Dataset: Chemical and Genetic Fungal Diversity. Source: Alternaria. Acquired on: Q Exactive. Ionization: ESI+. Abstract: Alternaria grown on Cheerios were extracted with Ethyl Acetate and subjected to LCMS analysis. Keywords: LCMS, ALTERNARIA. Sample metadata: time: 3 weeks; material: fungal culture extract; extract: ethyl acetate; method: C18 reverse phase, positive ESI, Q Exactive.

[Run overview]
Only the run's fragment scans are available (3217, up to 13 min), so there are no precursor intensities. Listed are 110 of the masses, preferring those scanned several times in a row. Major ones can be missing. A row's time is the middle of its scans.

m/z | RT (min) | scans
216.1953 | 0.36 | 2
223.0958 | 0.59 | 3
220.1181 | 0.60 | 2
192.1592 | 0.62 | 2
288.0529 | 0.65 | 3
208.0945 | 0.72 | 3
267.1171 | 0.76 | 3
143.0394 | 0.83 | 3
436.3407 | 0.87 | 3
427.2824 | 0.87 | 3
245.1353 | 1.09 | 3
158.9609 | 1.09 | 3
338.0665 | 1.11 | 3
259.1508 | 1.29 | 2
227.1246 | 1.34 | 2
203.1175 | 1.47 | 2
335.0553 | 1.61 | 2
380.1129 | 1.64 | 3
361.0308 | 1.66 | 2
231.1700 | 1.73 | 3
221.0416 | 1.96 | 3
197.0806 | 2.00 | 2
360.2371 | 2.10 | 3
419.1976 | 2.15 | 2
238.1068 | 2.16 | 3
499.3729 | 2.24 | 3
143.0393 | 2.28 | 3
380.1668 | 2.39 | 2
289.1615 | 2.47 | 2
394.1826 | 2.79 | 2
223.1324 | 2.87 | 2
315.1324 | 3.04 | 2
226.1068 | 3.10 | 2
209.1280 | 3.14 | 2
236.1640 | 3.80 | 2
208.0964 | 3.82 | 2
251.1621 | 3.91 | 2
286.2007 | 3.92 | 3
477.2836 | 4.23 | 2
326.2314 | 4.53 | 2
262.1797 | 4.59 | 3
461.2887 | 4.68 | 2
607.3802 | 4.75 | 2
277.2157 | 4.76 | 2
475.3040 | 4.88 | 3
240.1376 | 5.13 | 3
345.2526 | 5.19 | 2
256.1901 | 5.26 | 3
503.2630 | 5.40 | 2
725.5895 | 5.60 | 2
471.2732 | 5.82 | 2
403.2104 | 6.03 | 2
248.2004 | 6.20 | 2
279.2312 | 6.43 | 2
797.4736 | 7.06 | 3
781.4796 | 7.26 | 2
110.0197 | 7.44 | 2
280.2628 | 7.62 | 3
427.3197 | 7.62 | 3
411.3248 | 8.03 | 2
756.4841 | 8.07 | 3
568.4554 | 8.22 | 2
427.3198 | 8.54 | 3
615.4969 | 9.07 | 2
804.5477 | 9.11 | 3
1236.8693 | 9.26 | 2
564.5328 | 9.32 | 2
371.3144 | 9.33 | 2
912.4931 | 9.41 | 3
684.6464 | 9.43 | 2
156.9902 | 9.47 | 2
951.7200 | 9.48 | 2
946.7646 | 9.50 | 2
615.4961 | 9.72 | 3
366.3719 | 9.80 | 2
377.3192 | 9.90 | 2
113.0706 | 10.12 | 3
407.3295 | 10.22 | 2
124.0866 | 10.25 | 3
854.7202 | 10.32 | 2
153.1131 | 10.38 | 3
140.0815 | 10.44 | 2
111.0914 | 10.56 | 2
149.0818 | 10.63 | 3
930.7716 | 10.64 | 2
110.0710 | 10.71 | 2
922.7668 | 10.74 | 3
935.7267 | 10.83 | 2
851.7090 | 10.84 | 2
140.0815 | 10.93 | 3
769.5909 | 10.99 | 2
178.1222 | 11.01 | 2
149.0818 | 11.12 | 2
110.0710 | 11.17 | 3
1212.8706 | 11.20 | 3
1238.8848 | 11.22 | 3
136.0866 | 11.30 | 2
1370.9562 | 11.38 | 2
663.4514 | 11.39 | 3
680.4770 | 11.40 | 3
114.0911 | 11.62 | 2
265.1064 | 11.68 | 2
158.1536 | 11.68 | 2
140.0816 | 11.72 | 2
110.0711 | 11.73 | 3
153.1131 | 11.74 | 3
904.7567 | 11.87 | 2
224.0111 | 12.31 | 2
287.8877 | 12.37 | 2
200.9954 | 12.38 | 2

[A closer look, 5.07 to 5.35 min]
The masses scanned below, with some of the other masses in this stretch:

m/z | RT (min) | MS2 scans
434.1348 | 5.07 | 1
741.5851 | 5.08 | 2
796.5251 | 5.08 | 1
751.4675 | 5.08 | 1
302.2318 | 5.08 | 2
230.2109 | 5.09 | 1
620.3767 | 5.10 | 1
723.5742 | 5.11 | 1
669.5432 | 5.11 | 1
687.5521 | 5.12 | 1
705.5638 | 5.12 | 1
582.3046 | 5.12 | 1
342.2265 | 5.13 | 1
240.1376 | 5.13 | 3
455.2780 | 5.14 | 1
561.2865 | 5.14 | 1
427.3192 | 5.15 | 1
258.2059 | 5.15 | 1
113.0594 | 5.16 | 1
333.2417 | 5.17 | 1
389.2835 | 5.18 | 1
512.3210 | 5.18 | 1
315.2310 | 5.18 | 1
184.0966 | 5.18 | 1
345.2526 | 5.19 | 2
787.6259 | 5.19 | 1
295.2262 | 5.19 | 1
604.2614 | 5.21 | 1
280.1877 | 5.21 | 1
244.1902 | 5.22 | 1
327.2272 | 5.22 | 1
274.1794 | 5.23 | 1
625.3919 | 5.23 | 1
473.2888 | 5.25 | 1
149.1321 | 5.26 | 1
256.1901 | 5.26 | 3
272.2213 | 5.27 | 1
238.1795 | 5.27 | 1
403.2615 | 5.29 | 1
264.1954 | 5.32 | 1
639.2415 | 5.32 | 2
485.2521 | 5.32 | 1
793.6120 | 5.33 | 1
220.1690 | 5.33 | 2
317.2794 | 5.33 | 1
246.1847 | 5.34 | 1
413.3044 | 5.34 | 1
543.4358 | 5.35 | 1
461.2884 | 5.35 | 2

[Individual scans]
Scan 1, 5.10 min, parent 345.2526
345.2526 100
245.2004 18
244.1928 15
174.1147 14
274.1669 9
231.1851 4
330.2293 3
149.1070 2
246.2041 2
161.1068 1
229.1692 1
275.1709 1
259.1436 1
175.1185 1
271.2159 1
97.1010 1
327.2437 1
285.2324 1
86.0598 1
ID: C21H33N2O2+; most likely C21H32N2O2 as [M+H]+. No structure assigned. Estimated probability 0.76.
Assigned peaks: 97.1010 C7H13+ | 149.1070 C9H13N2+ (loss of C12H20O2) | 161.1068 C10H13N2+ (loss of C11H20O2) | 174.1147 C11H14N2+• | 229.1692 C15H21N2+ (loss of C6H12O2) | 231.1851 C15H23N2+ (loss of C6H10O2) | 244.1928 C16H24N2+• | 245.2004 C16H25N2+ (loss of C5H8O2) | 259.1436 C15H19N2O2+ (loss of C6H14) | 271.2159 C18H27N2+ (loss of C3H6O2) | 274.1669 C16H22N2O2+• | 330.2293 C20H30N2O2+• | 345.2526 precursor

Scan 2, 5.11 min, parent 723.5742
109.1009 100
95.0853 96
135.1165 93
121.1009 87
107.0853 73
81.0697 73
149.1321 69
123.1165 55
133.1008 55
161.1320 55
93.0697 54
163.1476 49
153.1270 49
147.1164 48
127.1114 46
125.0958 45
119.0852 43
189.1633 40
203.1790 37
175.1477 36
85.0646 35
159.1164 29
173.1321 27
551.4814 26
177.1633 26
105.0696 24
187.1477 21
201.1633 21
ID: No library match. Tentative formulas, best first: C43H79O8+, score 0.80. Top candidate: [M+H]+ of C43H78O8. If C43H79O8+: assigned product ions: 203.1790 C15H23+, 201.1633 C15H21+, 189.1633 C14H21+, 187.1477 C14H19+, 177.1633 C13H21+, 175.1477 C13H19+, 173.1321 C13H17+, 163.1476 C12H19+, 161.1320 C12H17+, 159.1164 C12H15+, 153.1270 C10H17O+, 149.1321 C11H17+, 147.1164 C11H15+, 135.1165 C10H15+, 133.1008 C10H13+, 127.1114 C8H15O+, 125.0958 C8H13O+, 123.1165 C9H15+, 119.0852 C9H11+, 109.1009 C8H13+, 107.0853 C8H11+, 105.0696 C8H9+, 95.0853 C7H11+, 93.0697 C7H9+, 85.0646 C5H9O+, 81.0697 C6H9+.

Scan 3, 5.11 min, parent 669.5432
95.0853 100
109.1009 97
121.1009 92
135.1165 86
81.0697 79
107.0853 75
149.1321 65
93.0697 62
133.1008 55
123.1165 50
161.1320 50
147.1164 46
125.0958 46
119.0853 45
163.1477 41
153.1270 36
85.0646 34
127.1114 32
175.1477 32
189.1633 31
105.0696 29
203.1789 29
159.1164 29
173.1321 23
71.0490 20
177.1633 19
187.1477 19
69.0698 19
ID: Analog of DG 36:6; mass difference +56.0626, +C4H8. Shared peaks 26, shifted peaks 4. Formula C43H72O5, [M+H]+. The link is tentative.
Assigned peaks: 69.0698 C5H9+ | 81.0697 C6H9+ | 93.0697 C7H9+ | 95.0853 C7H11+ | 105.0696 C8H9+ | 107.0853 C8H11+ | 109.1009 C8H13+ | 119.0853 C9H11+ | 123.1165 C9H15+ | 133.1008 C10H13+ | 135.1165 C10H15+ | 147.1164 C11H15+ | 149.1321 C11H17+ | 159.1164 C12H15+ | 161.1320 C12H17+ | 163.1477 C12H19+ | 173.1321 C13H17+ | 175.1477 C13H19+ | 177.1633 C13H21+ | 187.1477 C14H19+ | 189.1633 C14H21+ | 203.1789 C15H23+

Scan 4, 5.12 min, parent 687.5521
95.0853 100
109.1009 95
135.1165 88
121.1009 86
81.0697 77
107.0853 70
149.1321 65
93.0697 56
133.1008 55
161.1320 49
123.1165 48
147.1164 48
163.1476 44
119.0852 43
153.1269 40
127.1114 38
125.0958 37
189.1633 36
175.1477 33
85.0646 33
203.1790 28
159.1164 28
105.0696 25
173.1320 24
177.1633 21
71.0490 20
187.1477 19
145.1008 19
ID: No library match. Tentative formulas, best first: C43H75O6+, score 0.26. Low-mass fragments fit 173.1320 C13H17+, 163.1476 C12H19+, 161.1320 C12H17+, 159.1164 C12H15+, 153.1269 C10H17O+, 149.1321 C11H17+, 147.1164 C11H15+, 145.1008 C11H13+, 135.1165 C10H15+, 133.1008 C10H13+, 127.1114 C8H15O+, 125.0958 C8H13O+, 123.1165 C9H15+, 119.0852 C9H11+, 109.1009 C8H13+, 107.0853 C8H11+, 105.0696 C8H9+, 95.0853 C7H11+, 93.0697 C7H9+, 85.0646 C5H9O+, 81.0697 C6H9+, 71.0490 C4H7O+.

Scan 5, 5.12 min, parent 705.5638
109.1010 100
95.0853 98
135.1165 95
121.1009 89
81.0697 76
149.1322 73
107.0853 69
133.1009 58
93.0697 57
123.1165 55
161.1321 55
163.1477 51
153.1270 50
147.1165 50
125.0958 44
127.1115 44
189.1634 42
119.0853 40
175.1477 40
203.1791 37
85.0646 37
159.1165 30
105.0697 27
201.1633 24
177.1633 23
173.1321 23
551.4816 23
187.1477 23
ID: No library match. Tentative formulas, best first: C43H77O7+, score 0.81. Top candidate: [M+H]+ of C43H76O7. If C43H77O7+: fragments: 203.1791 C15H23+, 201.1633 C15H21+, 189.1634 C14H21+, 187.1477 C14H19+, 177.1633 C13H21+, 175.1477 C13H19+, 173.1321 C13H17+, 163.1477 C12H19+, 161.1321 C12H17+, 159.1165 C12H15+, 153.1270 C10H17O+, 149.1322 C11H17+, 147.1165 C11H15+, 135.1165 C10H15+, 133.1009 C10H13+, 127.1115 C8H15O+, 125.0958 C8H13O+, 123.1165 C9H15+, 119.0853 C9H11+, 109.1010 C8H13+, 107.0853 C8H11+, 105.0697 C8H9+, 95.0853 C7H11+, 93.0697 C7H9+, 85.0646 C5H9O+, 81.0697 C6H9+.

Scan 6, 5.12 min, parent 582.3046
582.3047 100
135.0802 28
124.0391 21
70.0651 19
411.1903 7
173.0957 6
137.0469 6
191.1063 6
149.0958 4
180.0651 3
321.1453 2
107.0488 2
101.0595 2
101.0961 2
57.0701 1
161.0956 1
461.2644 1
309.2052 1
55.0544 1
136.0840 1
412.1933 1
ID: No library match. No formula scored well. Low-mass fragments fit 149.0958 C10H13O+, 135.0802 C9H11O+, 124.0391 C6H6NO2+, 107.0488 C7H7O+, 101.0961 C6H13O+, 101.0595 C5H9O2+, 70.0651 C4H8N+, 57.0701 C4H9+.

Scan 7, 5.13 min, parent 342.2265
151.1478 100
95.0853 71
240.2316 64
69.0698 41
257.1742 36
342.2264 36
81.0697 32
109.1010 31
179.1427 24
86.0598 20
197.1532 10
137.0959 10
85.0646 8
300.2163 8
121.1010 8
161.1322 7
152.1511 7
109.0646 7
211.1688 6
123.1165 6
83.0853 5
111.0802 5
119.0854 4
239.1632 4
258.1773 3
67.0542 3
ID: The ion is C18H32NO5+. Estimated probability 0.93.
Assigned peaks: 69.0698 C5H9+ | 81.0697 C6H9+ | 83.0853 C6H11+ | 85.0646 C5H9O+ | 86.0598 C4H8NO+ | 95.0853 C7H11+ | 109.0646 C7H9O+ | 109.1010 C8H13+ | 111.0802 C7H11O+ | 119.0854 C9H11+ | 123.1165 C9H15+ | 137.0959 C9H13O+ | 151.1478 C11H19+ (loss of C7H13NO5) | 161.1322 C12H17+ (loss of C6H15NO5) | 179.1427 C12H19O+ (loss of C6H13NO4) | 197.1532 C12H21O2+ (loss of C6H11NO3) | 211.1688 C13H23O2+ (loss of C5H9NO3) | 240.2316 C15H30NO+ (loss of C3H2O4) | 257.1742 C14H25O4+ (loss of C4H7NO) | 300.2163 C16H30NO4+ (loss of C2H2O) | 342.2264 precursor

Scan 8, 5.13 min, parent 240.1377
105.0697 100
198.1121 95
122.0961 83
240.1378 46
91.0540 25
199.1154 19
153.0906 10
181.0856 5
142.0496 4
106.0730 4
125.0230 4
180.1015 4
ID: C16H18NO+; most likely C16H17NO as [M+H]+. No structure assigned. Estimated probability 0.98.
Candidates for C16H17NO [M+H]+, with the chance of each: 13% 2-phenyl-N-(2-phenylethyl)acetamide, O=C(Cc1ccccc1)NCCc1ccccc1 | 87% something else
Assigned peaks: 91.0540 C7H7+ (loss of C9H11NO) | 105.0697 C8H9+ (loss of C8H9NO) | 122.0961 C8H12N+ (loss of C8H6O) | 240.1378 precursor

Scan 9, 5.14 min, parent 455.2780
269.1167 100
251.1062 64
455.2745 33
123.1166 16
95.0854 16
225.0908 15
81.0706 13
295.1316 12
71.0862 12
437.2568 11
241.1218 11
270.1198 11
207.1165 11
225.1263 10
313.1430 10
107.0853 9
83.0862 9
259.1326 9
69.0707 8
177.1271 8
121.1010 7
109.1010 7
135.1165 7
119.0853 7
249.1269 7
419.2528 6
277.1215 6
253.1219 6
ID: The ion is C28H39O5+. Estimated probability 0.94.
Assigned peaks: 69.0707 C5H9+ | 71.0862 C5H11+ | 81.0706 C6H9+ | 83.0862 C6H11+ | 95.0854 C7H11+ | 107.0853 C8H11+ | 109.1010 C8H13+ | 119.0853 C9H11+ | 123.1166 C9H15+ | 135.1165 C10H15+ | 177.1271 C12H17O+ | 207.1165 C16H15+ | 225.0908 C15H13O2+ | 225.1263 C16H17O+ | 241.1218 C16H17O2+ | 249.1269 C18H17O+ | 251.1062 C17H15O2+ | 253.1219 C17H17O2+ | 259.1326 C16H19O3+ (loss of C12H20O2) | 269.1167 C17H17O3+ (loss of C11H22O2) | 295.1316 C19H19O3+ (loss of C9H20O2) | 313.1430 C19H21O4+ (loss of C9H18O) | 455.2745 precursor

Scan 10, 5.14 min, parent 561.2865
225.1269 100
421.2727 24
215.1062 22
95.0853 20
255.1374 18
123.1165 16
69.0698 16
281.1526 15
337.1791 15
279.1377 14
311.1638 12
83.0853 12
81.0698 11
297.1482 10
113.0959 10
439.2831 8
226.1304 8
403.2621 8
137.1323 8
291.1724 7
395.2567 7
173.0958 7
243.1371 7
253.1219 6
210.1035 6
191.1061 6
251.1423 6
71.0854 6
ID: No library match. Tentative formulas, best first: C31H45O7S+, score 0.38. Low-mass fragments fit 137.1323 C10H17+, 123.1165 C9H15+, 113.0959 C7H13O+, 95.0853 C7H11+, 83.0853 C6H11+, 81.0698 C6H9+, 71.0854 C5H11+, 69.0698 C5H9+.

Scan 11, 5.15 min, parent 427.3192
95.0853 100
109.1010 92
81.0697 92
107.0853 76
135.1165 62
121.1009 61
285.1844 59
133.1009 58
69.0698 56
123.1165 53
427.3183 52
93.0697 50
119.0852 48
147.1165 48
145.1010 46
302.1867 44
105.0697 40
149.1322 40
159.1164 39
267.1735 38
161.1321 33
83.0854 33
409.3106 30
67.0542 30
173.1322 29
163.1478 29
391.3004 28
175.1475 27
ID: The ion is C28H43O3+. Estimated probability 1.00.
Assigned peaks: 67.0542 C5H7+ | 69.0698 C5H9+ | 81.0697 C6H9+ | 83.0854 C6H11+ | 93.0697 C7H9+ | 95.0853 C7H11+ | 105.0697 C8H9+ | 107.0853 C8H11+ | 109.1010 C8H13+ | 119.0852 C9H11+ | 123.1165 C9H15+ | 133.1009 C10H13+ | 135.1165 C10H15+ | 145.1010 C11H13+ | 147.1165 C11H15+ | 149.1322 C11H17+ | 159.1164 C12H15+ | 161.1321 C12H17+ | 163.1478 C12H19+ | 173.1322 C13H17+ | 175.1475 C13H19+ | 267.1735 C19H23O+ (loss of C9H20O2) | 285.1844 C19H25O2+ (loss of C9H18O) | 302.1867 C19H26O3+• | 409.3106 C28H41O2+ (loss of H2O) | 427.3183 precursor

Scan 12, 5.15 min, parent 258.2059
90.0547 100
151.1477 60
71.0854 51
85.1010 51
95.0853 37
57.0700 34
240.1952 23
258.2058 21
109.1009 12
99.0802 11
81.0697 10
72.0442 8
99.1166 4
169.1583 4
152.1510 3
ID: C14H28NO3+; most likely C14H27NO3 as [M+H]+. No structure assigned. Estimated probability 0.80.
Assigned peaks: 57.0700 C4H9+ | 71.0854 C5H11+ (loss of C9H17NO3) | 72.0442 C3H6NO+ (loss of C11H22O2) | 81.0697 C6H9+ (loss of C8H19NO3) | 85.1010 C6H13+ (loss of C8H15NO3) | 90.0547 C3H8NO2+ (loss of C11H20O) | 95.0853 C7H11+ (loss of C7H17NO3) | 99.0802 C6H11O+ (loss of C8H17NO2) | 99.1166 C7H15+ (loss of C7H13NO3) | 109.1009 C8H13+ (loss of C6H15NO3) | 151.1477 C11H19+ (loss of C3H9NO3) | 240.1952 C14H26NO2+ (loss of H2O) | 258.2058 precursor

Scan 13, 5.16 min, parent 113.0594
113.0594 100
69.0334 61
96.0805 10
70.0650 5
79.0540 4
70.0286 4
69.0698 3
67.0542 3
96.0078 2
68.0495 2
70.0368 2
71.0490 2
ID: The ion is C6H9O2+. Estimated probability 1.00.
Candidates for C6H10O3 [M+H-H2O]+, with the chance of each: 39% (Hydroxyethyl)methacrylate, C=C(C)C(=O)OCCO | 61% something else
Assigned peaks: 67.0542 C5H7+ (loss of CH2O2) | 69.0334 C4H5O+ (loss of C2H4O) | 69.0698 C5H9+ (loss of CO2) | 113.0594 precursor

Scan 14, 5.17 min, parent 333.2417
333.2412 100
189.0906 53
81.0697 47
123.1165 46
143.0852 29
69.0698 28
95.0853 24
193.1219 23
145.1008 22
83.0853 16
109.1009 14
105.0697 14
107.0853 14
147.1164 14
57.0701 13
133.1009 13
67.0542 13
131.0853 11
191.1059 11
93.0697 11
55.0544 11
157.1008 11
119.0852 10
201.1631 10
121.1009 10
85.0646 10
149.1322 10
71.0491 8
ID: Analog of FA 20:4; mass difference +27.9949, +CO. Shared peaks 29, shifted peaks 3. That gives C21H32O3 ([M+H]+). The scaffold is a hypothesis.
Assigned peaks: 55.0544 C4H7+ | 57.0701 C4H9+ | 67.0542 C5H7+ | 69.0698 C5H9+ | 81.0697 C6H9+ | 83.0853 C6H11+ | 85.0646 C5H9O+ | 93.0697 C7H9+ | 95.0853 C7H11+ | 105.0697 C8H9+ | 107.0853 C8H11+ | 109.1009 C8H13+ | 119.0852 C9H11+ | 123.1165 C9H15+ | 131.0853 C10H11+ | 133.1009 C10H13+ | 145.1008 C11H13+ (loss of C10H20O3) | 147.1164 C11H15+ (loss of C10H18O3) | 149.1322 C11H17+ (loss of C10H16O3) | 157.1008 C12H13+ (loss of C9H20O3) | 189.0906 C12H13O2+ (loss of C9H20O) | 193.1219 C12H17O2+ (loss of C9H16O) | 333.2412 precursor

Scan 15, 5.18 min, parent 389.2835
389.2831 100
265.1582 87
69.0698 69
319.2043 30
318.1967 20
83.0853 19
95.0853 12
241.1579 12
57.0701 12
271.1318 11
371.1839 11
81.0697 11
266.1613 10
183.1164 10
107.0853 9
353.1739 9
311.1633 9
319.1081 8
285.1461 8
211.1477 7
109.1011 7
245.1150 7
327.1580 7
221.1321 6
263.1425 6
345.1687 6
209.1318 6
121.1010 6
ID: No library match. Tentative formulas, best first: C28H37O+, score 0.70. If C28H37O+: fragments: 319.2043 C23H27O+, 265.1582 C19H21O+, 263.1425 C19H19O+, 241.1579 C17H21O+, 221.1321 C17H17+, 211.1477 C16H19+, 209.1318 C16H17+, 183.1164 C14H15+, 109.1011 C8H13+, 107.0853 C8H11+, 95.0853 C7H11+, 83.0853 C6H11+, 81.0697 C6H9+, 69.0698 C5H9+, 57.0701 C4H9+.

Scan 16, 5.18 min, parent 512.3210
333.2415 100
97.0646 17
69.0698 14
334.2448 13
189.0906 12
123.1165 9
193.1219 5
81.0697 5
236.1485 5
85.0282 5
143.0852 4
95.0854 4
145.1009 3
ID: C27H46NO8+; most likely C27H42O8 as [M+NH4]+. No structure assigned. Estimated probability 0.77.
Assigned peaks: 69.0698 C5H9+ | 81.0697 C6H9+ | 85.0282 C4H5O2+ | 97.0646 C6H9O+ | 123.1165 C9H15+ | 143.0852 C11H11+ | 189.0906 C12H13O2+ | 193.1219 C12H17O2+ | 236.1485 C10H22NO5+ | 333.2415 C21H33O3+ (loss of C6H13NO5)

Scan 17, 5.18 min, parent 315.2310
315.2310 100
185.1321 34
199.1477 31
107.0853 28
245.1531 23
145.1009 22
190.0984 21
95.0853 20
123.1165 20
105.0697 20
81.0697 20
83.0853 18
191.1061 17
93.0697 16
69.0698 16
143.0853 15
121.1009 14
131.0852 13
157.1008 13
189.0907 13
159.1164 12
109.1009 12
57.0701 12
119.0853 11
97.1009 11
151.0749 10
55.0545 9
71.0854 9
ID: Appears at about the same time as scan 14, and the two masses fit one molecule, C21H32O3, as [M+H]+ there and [M+H-H2O]+ here. The ion is then C21H31O2+.
Assigned peaks: 55.0545 C4H7+ | 57.0701 C4H9+ | 69.0698 C5H9+ | 71.0854 C5H11+ | 81.0697 C6H9+ | 83.0853 C6H11+ | 93.0697 C7H9+ | 95.0853 C7H11+ | 97.1009 C7H13+ | 105.0697 C8H9+ | 107.0853 C8H11+ | 109.1009 C8H13+ | 119.0853 C9H11+ (loss of C12H20O2) | 123.1165 C9H15+ (loss of C12H16O2) | 131.0852 C10H11+ (loss of C11H20O2) | 143.0853 C11H11+ (loss of C10H20O2) | 145.1009 C11H13+ (loss of C10H18O2) | 151.0749 C9H11O2+ (loss of C12H20) | 157.1008 C12H13+ (loss of C9H18O2) | 159.1164 C12H15+ (loss of C9H16O2) | 185.1321 C14H17+ (loss of C7H14O2) | 189.0907 C12H13O2+ (loss of C9H18) | 190.0984 C12H14O2+• | 191.1061 C12H15O2+ (loss of C9H16) | 199.1477 C15H19+ (loss of C6H12O2) | 245.1531 C16H21O2+ (loss of C5H10) | 315.2310 precursor

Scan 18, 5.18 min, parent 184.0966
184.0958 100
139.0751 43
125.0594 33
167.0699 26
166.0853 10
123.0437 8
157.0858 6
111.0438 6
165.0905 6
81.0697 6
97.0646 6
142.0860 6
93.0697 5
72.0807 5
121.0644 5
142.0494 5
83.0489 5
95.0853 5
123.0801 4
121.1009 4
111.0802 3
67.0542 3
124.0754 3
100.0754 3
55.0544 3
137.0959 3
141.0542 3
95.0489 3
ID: C9H14NO3+; most likely C9H13NO3 as [M+H]+. No structure assigned. Estimated probability 0.93.
Candidates for C9H13NO3 [M+H]+, with the chance of each: 20% 3-Aipta, CC(=O)C1=C(O)C(C(C)C)NC1=O | 80% something else
Assigned peaks: 55.0544 C4H7+ (loss of C5H7NO3) | 67.0542 C5H7+ (loss of C4H7NO3) | 72.0807 C4H10N+ (loss of C5H4O3) | 81.0697 C6H9+ (loss of C3H5NO3) | 83.0489 C5H7O+ (loss of C4H7NO2) | 93.0697 C7H9+ (loss of C2H5NO3) | 95.0489 C6H7O+ (loss of C3H7NO2) | 95.0853 C7H11+ (loss of C2H3NO3) | 97.0646 C6H9O+ (loss of C3H5NO2) | 100.0754 C5H10NO+ (loss of C4H4O2) | 111.0438 C6H7O2+ (loss of C3H7NO) | 111.0802 C7H11O+ (loss of C2H3NO2) | 121.0644 C8H9O+ (loss of CH5NO2) | 123.0437 C7H7O2+ (loss of C2H7NO) | 123.0801 C8H11O+ (loss of CH3NO2) | 124.0754 C7H10NO+ (loss of C2H4O2) | 125.0594 C7H9O2+ (loss of C2H5NO) | 139.0751 C8H11O2+ (loss of CH3NO) | 141.0542 C7H9O3+ (loss of C2H5N) | 142.0494 C6H8NO3+ (loss of C3H6) | 142.0860 C7H12NO2+ (loss of C2H2O) | 157.0858 C8H13O3+ (loss of HCN) | 166.0853 C9H12NO2+ (loss of H2O) | 167.0699 C9H11O3+ (loss of NH3) | 184.0958 precursor

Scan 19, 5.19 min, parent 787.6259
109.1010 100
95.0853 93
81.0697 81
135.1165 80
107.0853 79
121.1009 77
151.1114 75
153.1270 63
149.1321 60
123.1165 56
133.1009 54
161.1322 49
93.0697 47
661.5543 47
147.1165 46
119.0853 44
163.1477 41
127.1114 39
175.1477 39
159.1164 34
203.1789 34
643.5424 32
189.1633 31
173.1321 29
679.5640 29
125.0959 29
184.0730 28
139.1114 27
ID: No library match. No formula scored well. Low-mass fragments fit 173.1321 C13H17+, 163.1477 C12H19+, 161.1322 C12H17+, 159.1164 C12H15+, 153.1270 C10H17O+, 151.1114 C10H15O+, 149.1321 C11H17+, 147.1165 C11H15+, 139.1114 C9H15O+, 135.1165 C10H15+, 133.1009 C10H13+, 127.1114 C8H15O+, 125.0959 C8H13O+, 123.1165 C9H15+, 119.0853 C9H11+, 109.1010 C8H13+, 107.0853 C8H11+, 95.0853 C7H11+, 93.0697 C7H9+, 81.0697 C6H9+.

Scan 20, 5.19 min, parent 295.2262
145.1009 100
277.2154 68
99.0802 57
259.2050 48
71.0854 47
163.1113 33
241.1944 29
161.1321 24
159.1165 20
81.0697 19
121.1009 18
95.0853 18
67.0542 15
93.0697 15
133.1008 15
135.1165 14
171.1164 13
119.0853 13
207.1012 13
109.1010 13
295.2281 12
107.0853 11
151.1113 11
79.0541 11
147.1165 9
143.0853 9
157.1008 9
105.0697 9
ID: The ion is C18H31O3+. Estimated probability 1.00.
Assigned peaks: 67.0542 C5H7+ | 71.0854 C5H11+ | 79.0541 C6H7+ | 81.0697 C6H9+ | 93.0697 C7H9+ | 95.0853 C7H11+ | 99.0802 C6H11O+ (loss of C12H20O2) | 105.0697 C8H9+ (loss of C10H22O3) | 107.0853 C8H11+ (loss of C10H20O3) | 109.1010 C8H13+ (loss of C10H18O3) | 119.0853 C9H11+ (loss of C9H20O3) | 133.1008 C10H13+ (loss of C8H18O3) | 135.1165 C10H15+ (loss of C8H16O3) | 143.0853 C11H11+ | 145.1009 C11H13+ | 147.1165 C11H15+ (loss of C7H16O3) | 151.1113 C10H15O+ (loss of C8H16O2) | 157.1008 C12H13+ | 159.1165 C12H15+ | 161.1321 C12H17+ (loss of C6H14O3) | 163.1113 C11H15O+ (loss of C7H16O2) | 241.1944 C18H25+ (loss of 3 H2O) | 259.2050 C18H27O+ (loss of 2 H2O) | 277.2154 C18H29O2+ (loss of H2O) | 295.2281 precursor

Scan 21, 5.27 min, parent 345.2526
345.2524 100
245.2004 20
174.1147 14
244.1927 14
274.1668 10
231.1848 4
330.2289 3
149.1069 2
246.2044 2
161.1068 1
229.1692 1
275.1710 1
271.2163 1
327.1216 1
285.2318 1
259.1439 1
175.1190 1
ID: C21H33N2O2+; most likely C21H32N2O2 as [M+H]+. No structure assigned. Estimated probability 0.76.
Assigned peaks: 149.1069 C9H13N2+ (loss of C12H20O2) | 161.1068 C10H13N2+ (loss of C11H20O2) | 174.1147 C11H14N2+• | 229.1692 C15H21N2+ (loss of C6H12O2) | 231.1848 C15H23N2+ (loss of C6H10O2) | 244.1927 C16H24N2+• | 245.2004 C16H25N2+ (loss of C5H8O2) | 259.1439 C15H19N2O2+ (loss of C6H14) | 271.2163 C18H27N2+ (loss of C3H6O2) | 274.1668 C16H22N2O2+• | 285.2318 C19H29N2+ (loss of C2H4O2) | 330.2289 C20H30N2O2+• | 345.2524 precursor

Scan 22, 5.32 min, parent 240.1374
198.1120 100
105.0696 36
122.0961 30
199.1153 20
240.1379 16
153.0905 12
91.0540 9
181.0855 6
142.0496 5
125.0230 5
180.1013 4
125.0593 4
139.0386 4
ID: C16H18NO+; most likely C16H17NO as [M+H]+. No structure assigned. Some main peaks are unassigned, so the spectrum may be mixed.

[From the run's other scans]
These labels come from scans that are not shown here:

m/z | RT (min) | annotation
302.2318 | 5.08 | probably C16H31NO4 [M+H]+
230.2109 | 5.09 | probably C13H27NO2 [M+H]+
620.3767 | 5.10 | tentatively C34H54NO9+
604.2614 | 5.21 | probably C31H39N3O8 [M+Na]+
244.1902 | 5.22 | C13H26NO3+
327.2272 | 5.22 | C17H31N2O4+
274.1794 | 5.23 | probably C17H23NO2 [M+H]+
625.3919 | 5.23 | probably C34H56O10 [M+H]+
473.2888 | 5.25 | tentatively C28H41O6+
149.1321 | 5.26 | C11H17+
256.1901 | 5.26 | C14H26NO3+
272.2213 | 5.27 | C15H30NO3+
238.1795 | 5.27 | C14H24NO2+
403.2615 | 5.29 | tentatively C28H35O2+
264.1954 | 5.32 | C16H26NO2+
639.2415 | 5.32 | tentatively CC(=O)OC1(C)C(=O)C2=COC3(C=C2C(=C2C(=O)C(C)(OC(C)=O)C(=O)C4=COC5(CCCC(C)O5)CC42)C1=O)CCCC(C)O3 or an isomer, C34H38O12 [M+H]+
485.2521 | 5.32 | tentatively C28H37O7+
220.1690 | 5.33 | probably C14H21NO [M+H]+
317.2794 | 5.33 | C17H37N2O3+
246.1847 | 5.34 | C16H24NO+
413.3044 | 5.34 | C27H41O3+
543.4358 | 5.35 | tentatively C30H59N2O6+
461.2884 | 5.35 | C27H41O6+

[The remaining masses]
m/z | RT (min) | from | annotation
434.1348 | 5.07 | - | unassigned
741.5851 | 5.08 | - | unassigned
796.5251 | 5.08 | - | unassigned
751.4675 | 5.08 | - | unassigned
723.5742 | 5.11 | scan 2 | unassigned
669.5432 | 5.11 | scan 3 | probably C43H72O5 [M+H]+
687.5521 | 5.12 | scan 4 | unassigned
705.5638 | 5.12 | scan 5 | unassigned
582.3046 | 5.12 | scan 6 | unassigned
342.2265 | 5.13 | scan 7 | C18H32NO5+
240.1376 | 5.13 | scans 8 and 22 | probably C16H17NO [M+H]+
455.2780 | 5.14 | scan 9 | C28H39O5+
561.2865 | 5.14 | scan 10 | unassigned
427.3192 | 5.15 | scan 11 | C28H43O3+
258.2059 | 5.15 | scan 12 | probably C14H27NO3 [M+H]+
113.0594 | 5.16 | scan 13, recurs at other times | C6H9O2+ (perhaps background, or a peak's tail)
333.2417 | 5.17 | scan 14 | probably C21H32O3 [M+H]+
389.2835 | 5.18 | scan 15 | unassigned
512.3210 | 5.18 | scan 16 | probably C27H42O8 [M+NH4]+
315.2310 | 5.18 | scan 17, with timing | probably [M+H-H2O]+ of the molecule that gives 333.2417 (C21H32O3)
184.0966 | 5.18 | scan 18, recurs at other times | probably C9H13NO3 [M+H]+ (perhaps background, or a peak's tail)
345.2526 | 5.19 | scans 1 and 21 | probably C21H32N2O2 [M+H]+
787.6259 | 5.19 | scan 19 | unassigned
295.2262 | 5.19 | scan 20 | C18H31O3+
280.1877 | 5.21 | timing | probably [M+Na]+ of the molecule that gives 258.2059 (C14H27NO3)
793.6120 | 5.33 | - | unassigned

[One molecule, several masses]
- At 5.15 min, 2 masses probably come from one molecule, C14H27NO3: 258.2059 [M+H]+ and 280.1877 [M+Na]+.
- At 5.17 min, 2 masses probably come from one molecule, C21H32O3: 333.2417 [M+H]+ and 315.2310 [M+H-H2O]+.